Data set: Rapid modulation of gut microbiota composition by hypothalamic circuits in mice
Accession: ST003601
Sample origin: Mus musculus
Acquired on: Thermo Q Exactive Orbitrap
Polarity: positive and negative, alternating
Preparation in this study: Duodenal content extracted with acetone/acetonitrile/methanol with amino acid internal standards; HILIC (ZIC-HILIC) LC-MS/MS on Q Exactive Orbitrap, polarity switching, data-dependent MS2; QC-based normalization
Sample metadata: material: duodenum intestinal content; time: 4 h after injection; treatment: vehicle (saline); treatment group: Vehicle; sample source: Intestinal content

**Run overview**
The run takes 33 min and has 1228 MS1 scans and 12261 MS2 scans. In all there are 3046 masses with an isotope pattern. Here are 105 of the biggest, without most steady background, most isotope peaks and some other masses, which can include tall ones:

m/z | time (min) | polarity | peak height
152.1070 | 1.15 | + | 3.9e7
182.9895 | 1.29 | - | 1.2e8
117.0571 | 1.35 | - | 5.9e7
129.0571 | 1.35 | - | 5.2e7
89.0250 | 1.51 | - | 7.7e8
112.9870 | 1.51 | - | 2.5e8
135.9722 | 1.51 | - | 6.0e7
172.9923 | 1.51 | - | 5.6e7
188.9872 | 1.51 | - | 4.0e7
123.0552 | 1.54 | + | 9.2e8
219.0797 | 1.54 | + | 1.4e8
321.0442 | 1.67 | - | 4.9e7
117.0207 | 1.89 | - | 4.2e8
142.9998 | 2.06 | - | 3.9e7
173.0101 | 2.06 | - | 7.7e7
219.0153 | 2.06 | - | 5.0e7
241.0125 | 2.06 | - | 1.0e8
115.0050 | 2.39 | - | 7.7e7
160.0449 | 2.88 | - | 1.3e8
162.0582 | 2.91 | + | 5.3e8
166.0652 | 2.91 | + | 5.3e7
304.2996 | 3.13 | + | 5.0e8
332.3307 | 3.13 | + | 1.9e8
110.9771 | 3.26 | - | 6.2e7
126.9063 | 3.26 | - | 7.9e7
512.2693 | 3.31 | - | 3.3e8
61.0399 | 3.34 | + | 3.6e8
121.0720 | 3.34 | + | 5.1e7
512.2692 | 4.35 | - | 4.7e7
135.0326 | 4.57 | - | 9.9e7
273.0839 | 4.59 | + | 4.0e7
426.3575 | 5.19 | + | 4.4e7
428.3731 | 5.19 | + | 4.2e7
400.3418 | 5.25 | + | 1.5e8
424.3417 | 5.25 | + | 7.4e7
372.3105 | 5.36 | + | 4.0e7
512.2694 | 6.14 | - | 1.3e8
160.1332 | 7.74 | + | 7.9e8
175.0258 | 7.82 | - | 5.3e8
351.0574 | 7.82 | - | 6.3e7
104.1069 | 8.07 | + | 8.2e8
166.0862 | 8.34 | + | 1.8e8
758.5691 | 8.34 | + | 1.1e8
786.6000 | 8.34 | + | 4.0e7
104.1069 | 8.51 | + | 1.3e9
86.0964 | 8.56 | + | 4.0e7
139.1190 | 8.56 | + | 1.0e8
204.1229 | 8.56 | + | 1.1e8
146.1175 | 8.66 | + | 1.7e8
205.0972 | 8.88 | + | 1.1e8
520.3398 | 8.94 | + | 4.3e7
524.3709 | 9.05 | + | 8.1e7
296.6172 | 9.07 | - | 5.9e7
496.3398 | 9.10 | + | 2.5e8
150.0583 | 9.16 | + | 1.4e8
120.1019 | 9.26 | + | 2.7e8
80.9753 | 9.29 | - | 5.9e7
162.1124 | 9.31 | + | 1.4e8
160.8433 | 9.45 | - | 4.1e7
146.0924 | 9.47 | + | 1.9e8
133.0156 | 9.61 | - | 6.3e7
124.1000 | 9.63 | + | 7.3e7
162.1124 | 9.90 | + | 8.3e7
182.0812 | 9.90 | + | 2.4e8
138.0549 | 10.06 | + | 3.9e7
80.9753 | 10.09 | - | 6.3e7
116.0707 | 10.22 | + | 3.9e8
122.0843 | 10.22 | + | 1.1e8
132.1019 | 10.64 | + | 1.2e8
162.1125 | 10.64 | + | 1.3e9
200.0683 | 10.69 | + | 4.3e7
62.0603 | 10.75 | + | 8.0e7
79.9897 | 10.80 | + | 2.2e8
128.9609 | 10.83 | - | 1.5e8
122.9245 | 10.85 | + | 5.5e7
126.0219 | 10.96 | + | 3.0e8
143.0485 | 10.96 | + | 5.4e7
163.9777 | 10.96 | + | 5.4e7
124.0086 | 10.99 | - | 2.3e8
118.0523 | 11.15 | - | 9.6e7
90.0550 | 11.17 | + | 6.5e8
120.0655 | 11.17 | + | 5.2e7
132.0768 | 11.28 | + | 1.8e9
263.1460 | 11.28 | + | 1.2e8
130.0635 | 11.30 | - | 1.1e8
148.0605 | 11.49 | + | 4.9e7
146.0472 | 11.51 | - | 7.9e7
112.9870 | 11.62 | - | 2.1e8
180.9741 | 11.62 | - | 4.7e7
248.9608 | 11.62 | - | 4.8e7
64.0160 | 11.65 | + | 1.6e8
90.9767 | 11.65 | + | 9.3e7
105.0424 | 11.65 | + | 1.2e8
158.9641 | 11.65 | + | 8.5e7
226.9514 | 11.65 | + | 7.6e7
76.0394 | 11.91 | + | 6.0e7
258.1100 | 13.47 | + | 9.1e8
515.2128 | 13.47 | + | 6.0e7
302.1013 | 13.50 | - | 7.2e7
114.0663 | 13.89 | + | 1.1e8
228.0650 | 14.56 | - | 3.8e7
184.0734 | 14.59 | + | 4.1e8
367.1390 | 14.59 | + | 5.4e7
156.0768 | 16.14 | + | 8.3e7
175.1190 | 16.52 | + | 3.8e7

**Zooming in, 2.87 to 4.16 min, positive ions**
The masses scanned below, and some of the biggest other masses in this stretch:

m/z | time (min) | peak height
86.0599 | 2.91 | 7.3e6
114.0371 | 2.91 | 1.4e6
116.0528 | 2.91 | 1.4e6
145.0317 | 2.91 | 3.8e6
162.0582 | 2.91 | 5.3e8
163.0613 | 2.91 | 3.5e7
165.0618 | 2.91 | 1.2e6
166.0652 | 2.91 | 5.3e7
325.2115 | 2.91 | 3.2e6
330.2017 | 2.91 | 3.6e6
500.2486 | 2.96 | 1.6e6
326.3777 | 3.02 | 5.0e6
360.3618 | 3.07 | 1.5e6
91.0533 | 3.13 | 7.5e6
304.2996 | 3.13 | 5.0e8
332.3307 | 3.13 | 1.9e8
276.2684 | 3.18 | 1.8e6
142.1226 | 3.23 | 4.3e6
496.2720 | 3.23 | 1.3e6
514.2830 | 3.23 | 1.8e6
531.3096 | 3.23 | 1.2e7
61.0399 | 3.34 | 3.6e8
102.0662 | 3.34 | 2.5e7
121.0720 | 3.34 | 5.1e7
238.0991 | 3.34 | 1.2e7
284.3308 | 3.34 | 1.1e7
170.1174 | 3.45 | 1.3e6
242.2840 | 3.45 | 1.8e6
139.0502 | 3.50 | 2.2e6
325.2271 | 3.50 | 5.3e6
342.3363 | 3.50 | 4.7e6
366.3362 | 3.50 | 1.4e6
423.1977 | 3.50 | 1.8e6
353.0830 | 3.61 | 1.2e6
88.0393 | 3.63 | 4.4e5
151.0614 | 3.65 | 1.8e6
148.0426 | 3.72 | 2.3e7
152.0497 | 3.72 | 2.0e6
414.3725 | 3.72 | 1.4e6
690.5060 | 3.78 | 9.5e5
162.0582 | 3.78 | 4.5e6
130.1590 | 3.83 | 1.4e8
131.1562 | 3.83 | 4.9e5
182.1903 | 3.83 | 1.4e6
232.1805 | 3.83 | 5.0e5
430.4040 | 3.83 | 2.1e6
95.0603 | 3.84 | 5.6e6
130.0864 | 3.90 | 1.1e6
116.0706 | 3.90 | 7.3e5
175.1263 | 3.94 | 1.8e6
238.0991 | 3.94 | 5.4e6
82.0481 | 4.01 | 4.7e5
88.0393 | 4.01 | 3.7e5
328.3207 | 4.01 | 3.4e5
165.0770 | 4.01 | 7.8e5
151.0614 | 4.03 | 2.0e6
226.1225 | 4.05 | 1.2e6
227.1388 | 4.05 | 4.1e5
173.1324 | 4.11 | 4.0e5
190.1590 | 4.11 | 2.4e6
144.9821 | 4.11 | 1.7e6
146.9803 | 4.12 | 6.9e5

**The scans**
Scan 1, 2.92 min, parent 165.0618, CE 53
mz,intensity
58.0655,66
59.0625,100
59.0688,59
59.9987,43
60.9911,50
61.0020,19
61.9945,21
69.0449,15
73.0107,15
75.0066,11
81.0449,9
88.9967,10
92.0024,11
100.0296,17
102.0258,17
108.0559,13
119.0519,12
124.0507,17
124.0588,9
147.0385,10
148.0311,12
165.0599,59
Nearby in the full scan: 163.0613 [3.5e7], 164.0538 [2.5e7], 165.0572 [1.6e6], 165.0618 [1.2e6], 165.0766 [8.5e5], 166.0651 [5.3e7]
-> Fragments with one fitting formula: 81.0449 C4H5N2+, 69.0449 C3H5N2+. Formula: undetermined. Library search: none. The spectrum may be mixed.

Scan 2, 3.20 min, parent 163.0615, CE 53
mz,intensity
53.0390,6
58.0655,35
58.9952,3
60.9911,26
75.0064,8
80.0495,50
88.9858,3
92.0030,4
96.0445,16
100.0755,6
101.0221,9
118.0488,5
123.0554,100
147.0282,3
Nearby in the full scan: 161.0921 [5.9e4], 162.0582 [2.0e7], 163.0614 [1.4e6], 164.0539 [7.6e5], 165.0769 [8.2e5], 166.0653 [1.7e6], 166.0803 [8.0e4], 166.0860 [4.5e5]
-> Fragments with one fitting formula: 100.0755 C5H10NO+, 96.0445 C5H6NO+, 80.0495 C5H6N+, 58.0655 C3H8N+, 53.0390 C4H5+. Formula: undetermined. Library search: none.

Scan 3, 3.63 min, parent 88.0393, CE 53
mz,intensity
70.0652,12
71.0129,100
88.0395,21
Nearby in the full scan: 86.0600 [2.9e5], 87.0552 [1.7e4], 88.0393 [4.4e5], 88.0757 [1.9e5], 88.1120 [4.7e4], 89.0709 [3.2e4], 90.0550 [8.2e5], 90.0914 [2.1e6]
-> Composition C3H6NO2+; not identified further.
Annotated peaks: 71.0129 C3H3O2+ (NH3 lost) | 88.0395 C3H6NO2+ (precursor)

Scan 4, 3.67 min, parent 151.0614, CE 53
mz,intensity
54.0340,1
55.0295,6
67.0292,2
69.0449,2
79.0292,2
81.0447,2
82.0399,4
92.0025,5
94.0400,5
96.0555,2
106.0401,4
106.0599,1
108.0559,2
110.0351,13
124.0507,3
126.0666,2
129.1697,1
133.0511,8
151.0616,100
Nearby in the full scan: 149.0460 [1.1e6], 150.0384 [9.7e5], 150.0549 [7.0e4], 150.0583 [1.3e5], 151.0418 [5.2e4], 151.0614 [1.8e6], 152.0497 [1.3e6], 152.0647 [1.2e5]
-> Level 3: related to the [M+H]+ ion of Hypoxanthine, O=c1[nH]cnc2[nH]cnc12, with +CH2 (+14.0157 Da). That gives C6H6N4O ([M+H]+). The link is tentative.
Annotated peaks: 54.0340 C3H4N+ (C3H3N3O lost) | 55.0295 C2H3N2+ (C4H4N2O lost) | 67.0292 C3H3N2+ (C3H4N2O lost) | 69.0449 C3H5N2+ (C3H2N2O lost) | 79.0292 C4H3N2+ (C2H4N2O lost) | 81.0447 C4H5N2+ (C2H2N2O lost) | 82.0399 C3H4N3+ (C3H3NO lost) | 94.0400 C4H4N3+ (C2H3NO lost) | 96.0555 C4H6N3+ (C2HNO lost) | 106.0401 C5H4N3+ (CH3NO lost) | 108.0559 C5H6N3+ (HNCO lost) | 110.0351 C4H4N3O+ (C2H3N lost) | 124.0507 C5H6N3O+ (HCN lost) | 133.0511 C6H5N4+ (H2O lost) | 151.0616 C6H7N4O+ (precursor)

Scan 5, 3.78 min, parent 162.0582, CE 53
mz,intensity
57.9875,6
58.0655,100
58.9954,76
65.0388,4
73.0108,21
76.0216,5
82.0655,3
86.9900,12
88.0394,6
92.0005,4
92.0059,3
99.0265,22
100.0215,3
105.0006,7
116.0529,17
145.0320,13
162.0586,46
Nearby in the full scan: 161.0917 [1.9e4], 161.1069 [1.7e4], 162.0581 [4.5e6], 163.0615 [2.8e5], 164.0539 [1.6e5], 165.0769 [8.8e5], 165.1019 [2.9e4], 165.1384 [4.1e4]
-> C6H12NO2S+; most likely C6H11NO2S as [M+H]+. No structure assigned. Class: Carboxylic acids and derivatives.
Annotated peaks: 58.0655 C3H8N+ (C3H4O2S lost) | 58.9954 C2H3S+ (C4H9NO2 lost) | 65.0388 C5H5+ | 73.0108 C3H5S+ (C3H7NO2 lost) | 76.0216 C2H6NS+ (C4H6O2 lost) | 86.9900 C3H3OS+ (C3H9NO lost) | 88.0394 C3H6NO2+ (C3H6S lost) | 99.0265 C5H7S+ (CH5NO2 lost) | 105.0006 C3H5O2S+ (C3H7N lost) | 116.0529 C5H10NS+ (CH2O2 lost) | 145.0320 C6H9O2S+ (NH3 lost) | 162.0586 C6H12NO2S+ (precursor)
Possible structures for C6H11NO2S [M+H]+ (probability): CC1(C)NC(C(=O)O)CS1 0.29 | 2-ethyl-1,3-thiazolidine-4-carboxylic acid, CCC1NC(C(=O)O)CS1 0.24 | 6-methylthiomorpholine-3-carboxylic acid, CC1CNC(C(=O)O)CS1 0.04 | something else 0.43

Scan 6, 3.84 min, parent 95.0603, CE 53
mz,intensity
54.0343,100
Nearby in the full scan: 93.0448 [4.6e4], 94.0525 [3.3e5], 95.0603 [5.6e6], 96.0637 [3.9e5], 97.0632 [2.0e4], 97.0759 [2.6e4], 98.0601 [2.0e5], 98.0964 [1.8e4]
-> Composition C5H7N2+; not identified further.
Annotated peaks: 54.0343 C3H4N+ (C2H3N lost)

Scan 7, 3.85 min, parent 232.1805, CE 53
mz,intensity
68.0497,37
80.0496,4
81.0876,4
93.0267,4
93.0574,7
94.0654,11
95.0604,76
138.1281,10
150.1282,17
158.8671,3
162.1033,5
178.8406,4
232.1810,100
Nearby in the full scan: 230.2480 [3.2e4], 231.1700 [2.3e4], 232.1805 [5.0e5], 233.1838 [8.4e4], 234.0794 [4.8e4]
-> C14H22N3+; most likely C14H21N3 as [M+H]+. No structure assigned.
Annotated peaks: 68.0497 C4H6N+ (C10H16N2 lost) | 80.0496 C5H6N+ (C9H16N2 lost) | 94.0654 C6H8N+ (C8H14N2 lost) | 95.0604 C5H7N2+ (C9H15N lost) | 138.1281 C9H16N+ (C5H6N2 lost) | 150.1282 C10H16N+ (C4H6N2 lost) | 162.1033 C9H12N3+ (C5H10 lost) | 232.1810 C14H22N3+ (precursor)

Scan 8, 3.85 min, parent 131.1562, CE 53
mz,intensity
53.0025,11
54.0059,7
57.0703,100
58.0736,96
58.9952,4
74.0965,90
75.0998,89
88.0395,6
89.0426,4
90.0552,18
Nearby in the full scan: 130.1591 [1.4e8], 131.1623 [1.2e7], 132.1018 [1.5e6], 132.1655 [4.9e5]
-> Fragments with one fitting formula: 74.0965 C4H12N+, 57.0703 C4H9+. Formula: undetermined. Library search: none. The spectrum may be mixed.

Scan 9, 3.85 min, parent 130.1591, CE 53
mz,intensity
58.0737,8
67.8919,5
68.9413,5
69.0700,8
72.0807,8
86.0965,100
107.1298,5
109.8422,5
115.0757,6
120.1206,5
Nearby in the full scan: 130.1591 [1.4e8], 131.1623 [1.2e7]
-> Composition C8H20N+; not identified further. Class: Organonitrogen compounds.
Annotated peaks: 69.0700 C5H9+ | 72.0807 C4H10N+ (C4H10 lost) | 86.0965 C5H12N+ (C3H8 lost)

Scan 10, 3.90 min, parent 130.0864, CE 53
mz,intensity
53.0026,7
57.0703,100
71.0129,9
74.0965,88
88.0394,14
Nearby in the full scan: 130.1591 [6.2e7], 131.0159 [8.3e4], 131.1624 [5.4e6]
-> Composition C6H12NO2+; not identified further.
Annotated peaks: 53.0026 C3HO+ | 57.0703 C4H9+ (C2H3NO2 lost) | 71.0129 C3H3O2+ (C3H9N lost) | 74.0965 C4H12N+ (C2O2 lost) | 88.0394 C3H6NO2+ (C3H6 lost)

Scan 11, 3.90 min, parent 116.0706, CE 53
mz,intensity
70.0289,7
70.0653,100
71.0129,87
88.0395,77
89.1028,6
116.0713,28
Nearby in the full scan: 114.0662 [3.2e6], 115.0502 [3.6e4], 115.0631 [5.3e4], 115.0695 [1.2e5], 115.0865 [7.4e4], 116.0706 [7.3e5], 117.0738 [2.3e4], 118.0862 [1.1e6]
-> C5H10NO2+; most likely C5H9NO2 as [M+H]+. No structure assigned.
Annotated peaks: 70.0289 C3H4NO+ (C2H6O lost) | 70.0653 C4H8N+ (CH2O2 lost) | 71.0129 C3H3O2+ (C2H7N lost) | 88.0395 C3H6NO2+ (C2H4 lost) | 116.0713 C5H10NO2+ (precursor)

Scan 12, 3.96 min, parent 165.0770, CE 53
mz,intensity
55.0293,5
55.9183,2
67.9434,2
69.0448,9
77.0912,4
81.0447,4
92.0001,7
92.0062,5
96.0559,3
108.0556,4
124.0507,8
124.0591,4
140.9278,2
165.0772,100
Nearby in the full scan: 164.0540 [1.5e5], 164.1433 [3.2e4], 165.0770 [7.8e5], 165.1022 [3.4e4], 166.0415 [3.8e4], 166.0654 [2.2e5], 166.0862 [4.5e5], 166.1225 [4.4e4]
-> Composition C7H9N4O+; not identified further. Class: Imidazopyrimidines.
Annotated peaks: 55.0293 C2H3N2+ (C5H6N2O lost) | 69.0448 C3H5N2+ (C4H4N2O lost) | 81.0447 C4H5N2+ (C3H4N2O lost) | 92.0001 C4N2O+• | 96.0559 C4H6N3+ (C3H3NO lost) | 108.0556 C5H6N3+ (C2H3NO lost) | 124.0507 C5H6N3O+ (C2H3N lost) | 165.0772 C7H9N4O+ (precursor)

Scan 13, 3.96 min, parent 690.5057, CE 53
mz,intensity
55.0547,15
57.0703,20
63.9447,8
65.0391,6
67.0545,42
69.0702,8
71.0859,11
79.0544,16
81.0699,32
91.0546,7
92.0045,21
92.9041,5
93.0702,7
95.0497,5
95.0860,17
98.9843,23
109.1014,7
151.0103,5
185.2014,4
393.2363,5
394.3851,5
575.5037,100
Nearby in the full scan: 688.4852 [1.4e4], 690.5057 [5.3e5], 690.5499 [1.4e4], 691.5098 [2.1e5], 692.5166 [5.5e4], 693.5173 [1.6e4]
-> Composition C37H73NO8P+; not identified further. Class: Glycerophospholipids.
Annotated peaks: 55.0547 C4H7+ | 57.0703 C4H9+ | 65.0391 C5H5+ | 67.0545 C5H7+ | 69.0702 C5H9+ | 71.0859 C5H11+ | 79.0544 C6H7+ | 81.0699 C6H9+ | 91.0546 C7H7+ | 93.0702 C7H9+ | 95.0497 C6H7O+ | 95.0860 C7H11+ | 98.9843 H4O4P+ | 109.1014 C8H13+

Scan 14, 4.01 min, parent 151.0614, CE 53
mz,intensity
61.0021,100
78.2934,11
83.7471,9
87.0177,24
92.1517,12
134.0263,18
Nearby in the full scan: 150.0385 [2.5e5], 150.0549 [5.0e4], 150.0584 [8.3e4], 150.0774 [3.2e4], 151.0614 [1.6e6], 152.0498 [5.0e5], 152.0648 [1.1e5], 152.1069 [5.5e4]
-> Composition C6H7N4O+; not identified further. This scan alone may not settle the call. Some main peaks are unassigned, so the spectrum may be mixed.

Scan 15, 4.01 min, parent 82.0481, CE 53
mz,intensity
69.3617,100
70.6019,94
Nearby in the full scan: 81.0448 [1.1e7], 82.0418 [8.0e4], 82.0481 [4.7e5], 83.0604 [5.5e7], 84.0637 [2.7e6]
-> Composition C4H5N2+; not identified further. The selected precursor is its M+1 isotope peak.

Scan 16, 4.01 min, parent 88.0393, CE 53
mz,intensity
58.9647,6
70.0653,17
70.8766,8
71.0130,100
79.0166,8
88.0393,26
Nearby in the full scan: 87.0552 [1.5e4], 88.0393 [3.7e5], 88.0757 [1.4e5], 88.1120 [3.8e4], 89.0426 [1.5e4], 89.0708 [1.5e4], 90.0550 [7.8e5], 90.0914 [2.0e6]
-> Composition C3H6NO2+; not identified further. This scan alone may not settle the call.
Annotated peaks: 71.0130 C3H3O2+ (NH3 lost) | 88.0393 C3H6NO2+ (precursor)

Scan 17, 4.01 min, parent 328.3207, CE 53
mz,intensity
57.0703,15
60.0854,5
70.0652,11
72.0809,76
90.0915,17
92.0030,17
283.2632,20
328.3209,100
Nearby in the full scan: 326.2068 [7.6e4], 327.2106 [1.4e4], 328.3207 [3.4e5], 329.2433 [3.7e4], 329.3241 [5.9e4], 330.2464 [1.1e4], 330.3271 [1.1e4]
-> C20H42NO2+; most likely C20H41NO2 as [M+H]+. No structure assigned.
Annotated peaks: 57.0703 C4H9+ | 70.0652 C4H8N+ | 72.0809 C4H10N+ | 90.0915 C4H12NO+ | 283.2632 C18H35O2+ (C2H7N lost) | 328.3209 C20H42NO2+ (precursor)
Possible structures for C20H41NO2 [M+H]+ (probability): 2-(dimethylamino)ethyl hexadecanoate, CCCCCCCCCCCCCCCC(=O)OCCN(C)C 0.16 | 1-(dimethylamino)ethyl hexadecanoate, CCCCCCCCCCCCCCCC(=O)OC(C)N(C)C 0.09 | something else 0.75

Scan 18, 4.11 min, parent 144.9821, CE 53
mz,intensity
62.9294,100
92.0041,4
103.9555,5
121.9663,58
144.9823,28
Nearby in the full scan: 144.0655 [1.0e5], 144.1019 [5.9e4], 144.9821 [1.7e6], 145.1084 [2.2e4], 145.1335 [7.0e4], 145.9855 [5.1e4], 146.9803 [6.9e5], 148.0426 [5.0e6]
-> Reads as inorganic or metal-containing ion.

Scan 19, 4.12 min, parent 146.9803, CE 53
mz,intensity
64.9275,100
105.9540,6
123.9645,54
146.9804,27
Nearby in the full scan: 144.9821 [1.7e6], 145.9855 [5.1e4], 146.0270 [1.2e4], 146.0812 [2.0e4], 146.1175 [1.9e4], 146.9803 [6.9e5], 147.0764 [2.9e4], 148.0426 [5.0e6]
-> Reads as inorganic or metal-containing ion.

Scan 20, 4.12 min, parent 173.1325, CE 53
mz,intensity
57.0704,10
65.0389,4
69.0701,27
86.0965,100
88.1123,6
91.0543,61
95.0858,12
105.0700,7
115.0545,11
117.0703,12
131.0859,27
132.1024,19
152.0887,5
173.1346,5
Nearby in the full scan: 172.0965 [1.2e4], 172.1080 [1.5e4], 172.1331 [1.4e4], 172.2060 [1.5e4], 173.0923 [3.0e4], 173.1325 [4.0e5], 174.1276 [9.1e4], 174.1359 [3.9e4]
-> Mass differences fit C3H6 to 131.0859, C4H8 to 117.0703, C6H6 to 95.0858. Fragments with one fitting formula: 131.0859 C10H11+, 117.0703 C9H9+, 115.0545 C9H7+, 105.0700 C8H9+, 95.0858 C7H11+, 91.0543 C7H7+, 69.0701 C5H9+. Formula: undetermined. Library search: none.

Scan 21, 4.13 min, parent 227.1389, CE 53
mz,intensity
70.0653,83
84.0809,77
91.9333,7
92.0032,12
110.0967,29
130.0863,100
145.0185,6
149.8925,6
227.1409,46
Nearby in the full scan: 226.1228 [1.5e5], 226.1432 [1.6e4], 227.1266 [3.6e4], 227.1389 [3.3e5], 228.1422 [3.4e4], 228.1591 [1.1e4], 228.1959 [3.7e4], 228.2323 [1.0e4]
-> C11H19N2O3+; most likely C11H18N2O3 as [M+H]+. No structure assigned.
Annotated peaks: 70.0653 C4H8N+ (C7H11NO3 lost) | 84.0809 C5H10N+ (C6H9NO3 lost) | 110.0967 C7H12N+ (C4H7NO3 lost) | 130.0863 C6H12NO2+ (C5H7NO lost) | 227.1409 C11H19N2O3+ (precursor)
Possible structures for C11H18N2O3 [M+H]+ (probability): 1-[(2S)-pyrrolidine-2-carbonyl]piperidine-2-carboxylic acid, O=C(O)C1CCCCN1C(=O)C1CCCN1 0.07 | 1-[2-(prop-2-enylamino)acetyl]piperidine-2-carboxylic acid, C=CCNCC(=O)N1CCCCC1C(=O)O 0.04 | something else 0.89

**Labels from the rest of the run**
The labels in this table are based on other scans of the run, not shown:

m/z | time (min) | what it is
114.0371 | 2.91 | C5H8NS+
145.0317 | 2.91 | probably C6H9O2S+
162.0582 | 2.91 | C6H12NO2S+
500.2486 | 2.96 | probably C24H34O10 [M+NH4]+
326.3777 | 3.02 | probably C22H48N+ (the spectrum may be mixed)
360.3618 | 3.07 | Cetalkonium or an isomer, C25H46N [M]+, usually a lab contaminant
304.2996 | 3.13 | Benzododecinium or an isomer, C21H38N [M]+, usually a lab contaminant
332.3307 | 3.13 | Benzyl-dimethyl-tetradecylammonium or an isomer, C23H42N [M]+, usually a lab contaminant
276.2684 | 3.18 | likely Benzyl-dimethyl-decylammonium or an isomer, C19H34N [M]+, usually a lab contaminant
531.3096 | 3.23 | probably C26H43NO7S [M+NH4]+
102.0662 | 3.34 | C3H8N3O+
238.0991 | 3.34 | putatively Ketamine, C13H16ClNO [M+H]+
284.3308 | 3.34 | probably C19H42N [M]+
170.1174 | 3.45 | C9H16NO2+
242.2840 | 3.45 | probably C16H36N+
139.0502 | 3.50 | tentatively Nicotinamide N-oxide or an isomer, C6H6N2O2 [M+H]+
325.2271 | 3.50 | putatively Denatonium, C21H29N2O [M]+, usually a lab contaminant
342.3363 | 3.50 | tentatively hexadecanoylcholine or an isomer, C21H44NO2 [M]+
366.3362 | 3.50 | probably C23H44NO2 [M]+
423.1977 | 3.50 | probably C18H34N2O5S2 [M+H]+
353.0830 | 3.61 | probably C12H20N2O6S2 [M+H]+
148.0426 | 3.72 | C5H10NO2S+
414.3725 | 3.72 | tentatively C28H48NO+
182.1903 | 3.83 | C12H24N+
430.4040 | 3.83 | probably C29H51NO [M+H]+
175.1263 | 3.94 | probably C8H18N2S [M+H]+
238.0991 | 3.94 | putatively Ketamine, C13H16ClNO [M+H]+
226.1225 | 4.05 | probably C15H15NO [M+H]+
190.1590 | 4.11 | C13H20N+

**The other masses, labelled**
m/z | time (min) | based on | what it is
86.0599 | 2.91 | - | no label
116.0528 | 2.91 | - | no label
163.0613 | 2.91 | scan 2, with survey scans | probably an isotope peak of 162.0582
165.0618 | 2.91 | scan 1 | no label
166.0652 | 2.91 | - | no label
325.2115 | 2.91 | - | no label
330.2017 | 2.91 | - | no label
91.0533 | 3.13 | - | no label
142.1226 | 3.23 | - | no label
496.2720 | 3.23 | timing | probably [M+H-H2O]+ of the molecule that gives 531.3096 (C26H43NO7S)
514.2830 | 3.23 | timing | probably [M+H]+ of the molecule that gives 531.3096 (C26H43NO7S)
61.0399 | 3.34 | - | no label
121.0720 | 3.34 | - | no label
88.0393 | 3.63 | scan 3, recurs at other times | C3H6NO2+ (perhaps background, or a peak's tail)
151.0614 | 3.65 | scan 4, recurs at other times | probably C6H6N4O [M+H]+ (perhaps background, or a peak's tail)
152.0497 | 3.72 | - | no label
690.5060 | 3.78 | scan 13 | C37H73NO8P+
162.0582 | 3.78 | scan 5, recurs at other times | probably C6H11NO2S [M+H]+ (perhaps background, or a peak's tail)
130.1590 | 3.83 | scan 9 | C8H20N+
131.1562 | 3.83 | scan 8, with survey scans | probably an isotope peak of 130.1590
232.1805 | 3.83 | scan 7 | probably C14H21N3 [M+H]+
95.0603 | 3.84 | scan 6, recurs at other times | C5H7N2+ (perhaps background, or a peak's tail)
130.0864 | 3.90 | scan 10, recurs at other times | C6H12NO2+ (perhaps background, or a peak's tail)
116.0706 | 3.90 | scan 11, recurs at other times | probably C5H9NO2 [M+H]+ (perhaps background, or a peak's tail)
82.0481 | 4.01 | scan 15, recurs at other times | perhaps an isotope peak of C4H5N2+ (perhaps background, or a peak's tail)
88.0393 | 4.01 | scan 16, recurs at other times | probably C3H6NO2+ (perhaps background, or a peak's tail)
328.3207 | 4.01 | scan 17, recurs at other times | probably C20H41NO2 [M+H]+ (perhaps background, or a peak's tail)
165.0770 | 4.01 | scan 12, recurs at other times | C7H9N4O+ (perhaps background, or a peak's tail)
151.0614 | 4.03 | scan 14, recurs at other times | probably C6H7N4O+ (the spectrum may be mixed) (perhaps background, or a peak's tail)
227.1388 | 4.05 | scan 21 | probably C11H18N2O3 [M+H]+
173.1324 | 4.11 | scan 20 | no label
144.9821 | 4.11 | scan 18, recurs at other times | probably an inorganic or metal-containing ion (perhaps background, or a peak's tail)
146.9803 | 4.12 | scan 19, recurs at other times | probably an inorganic or metal-containing ion (perhaps background, or a peak's tail)

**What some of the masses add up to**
- At 3.23 min, 3 masses probably come from one molecule, C26H43NO7S: 531.3096 [M+NH4]+, 514.2830 [M+H]+ and 496.2720 [M+H-H2O]+.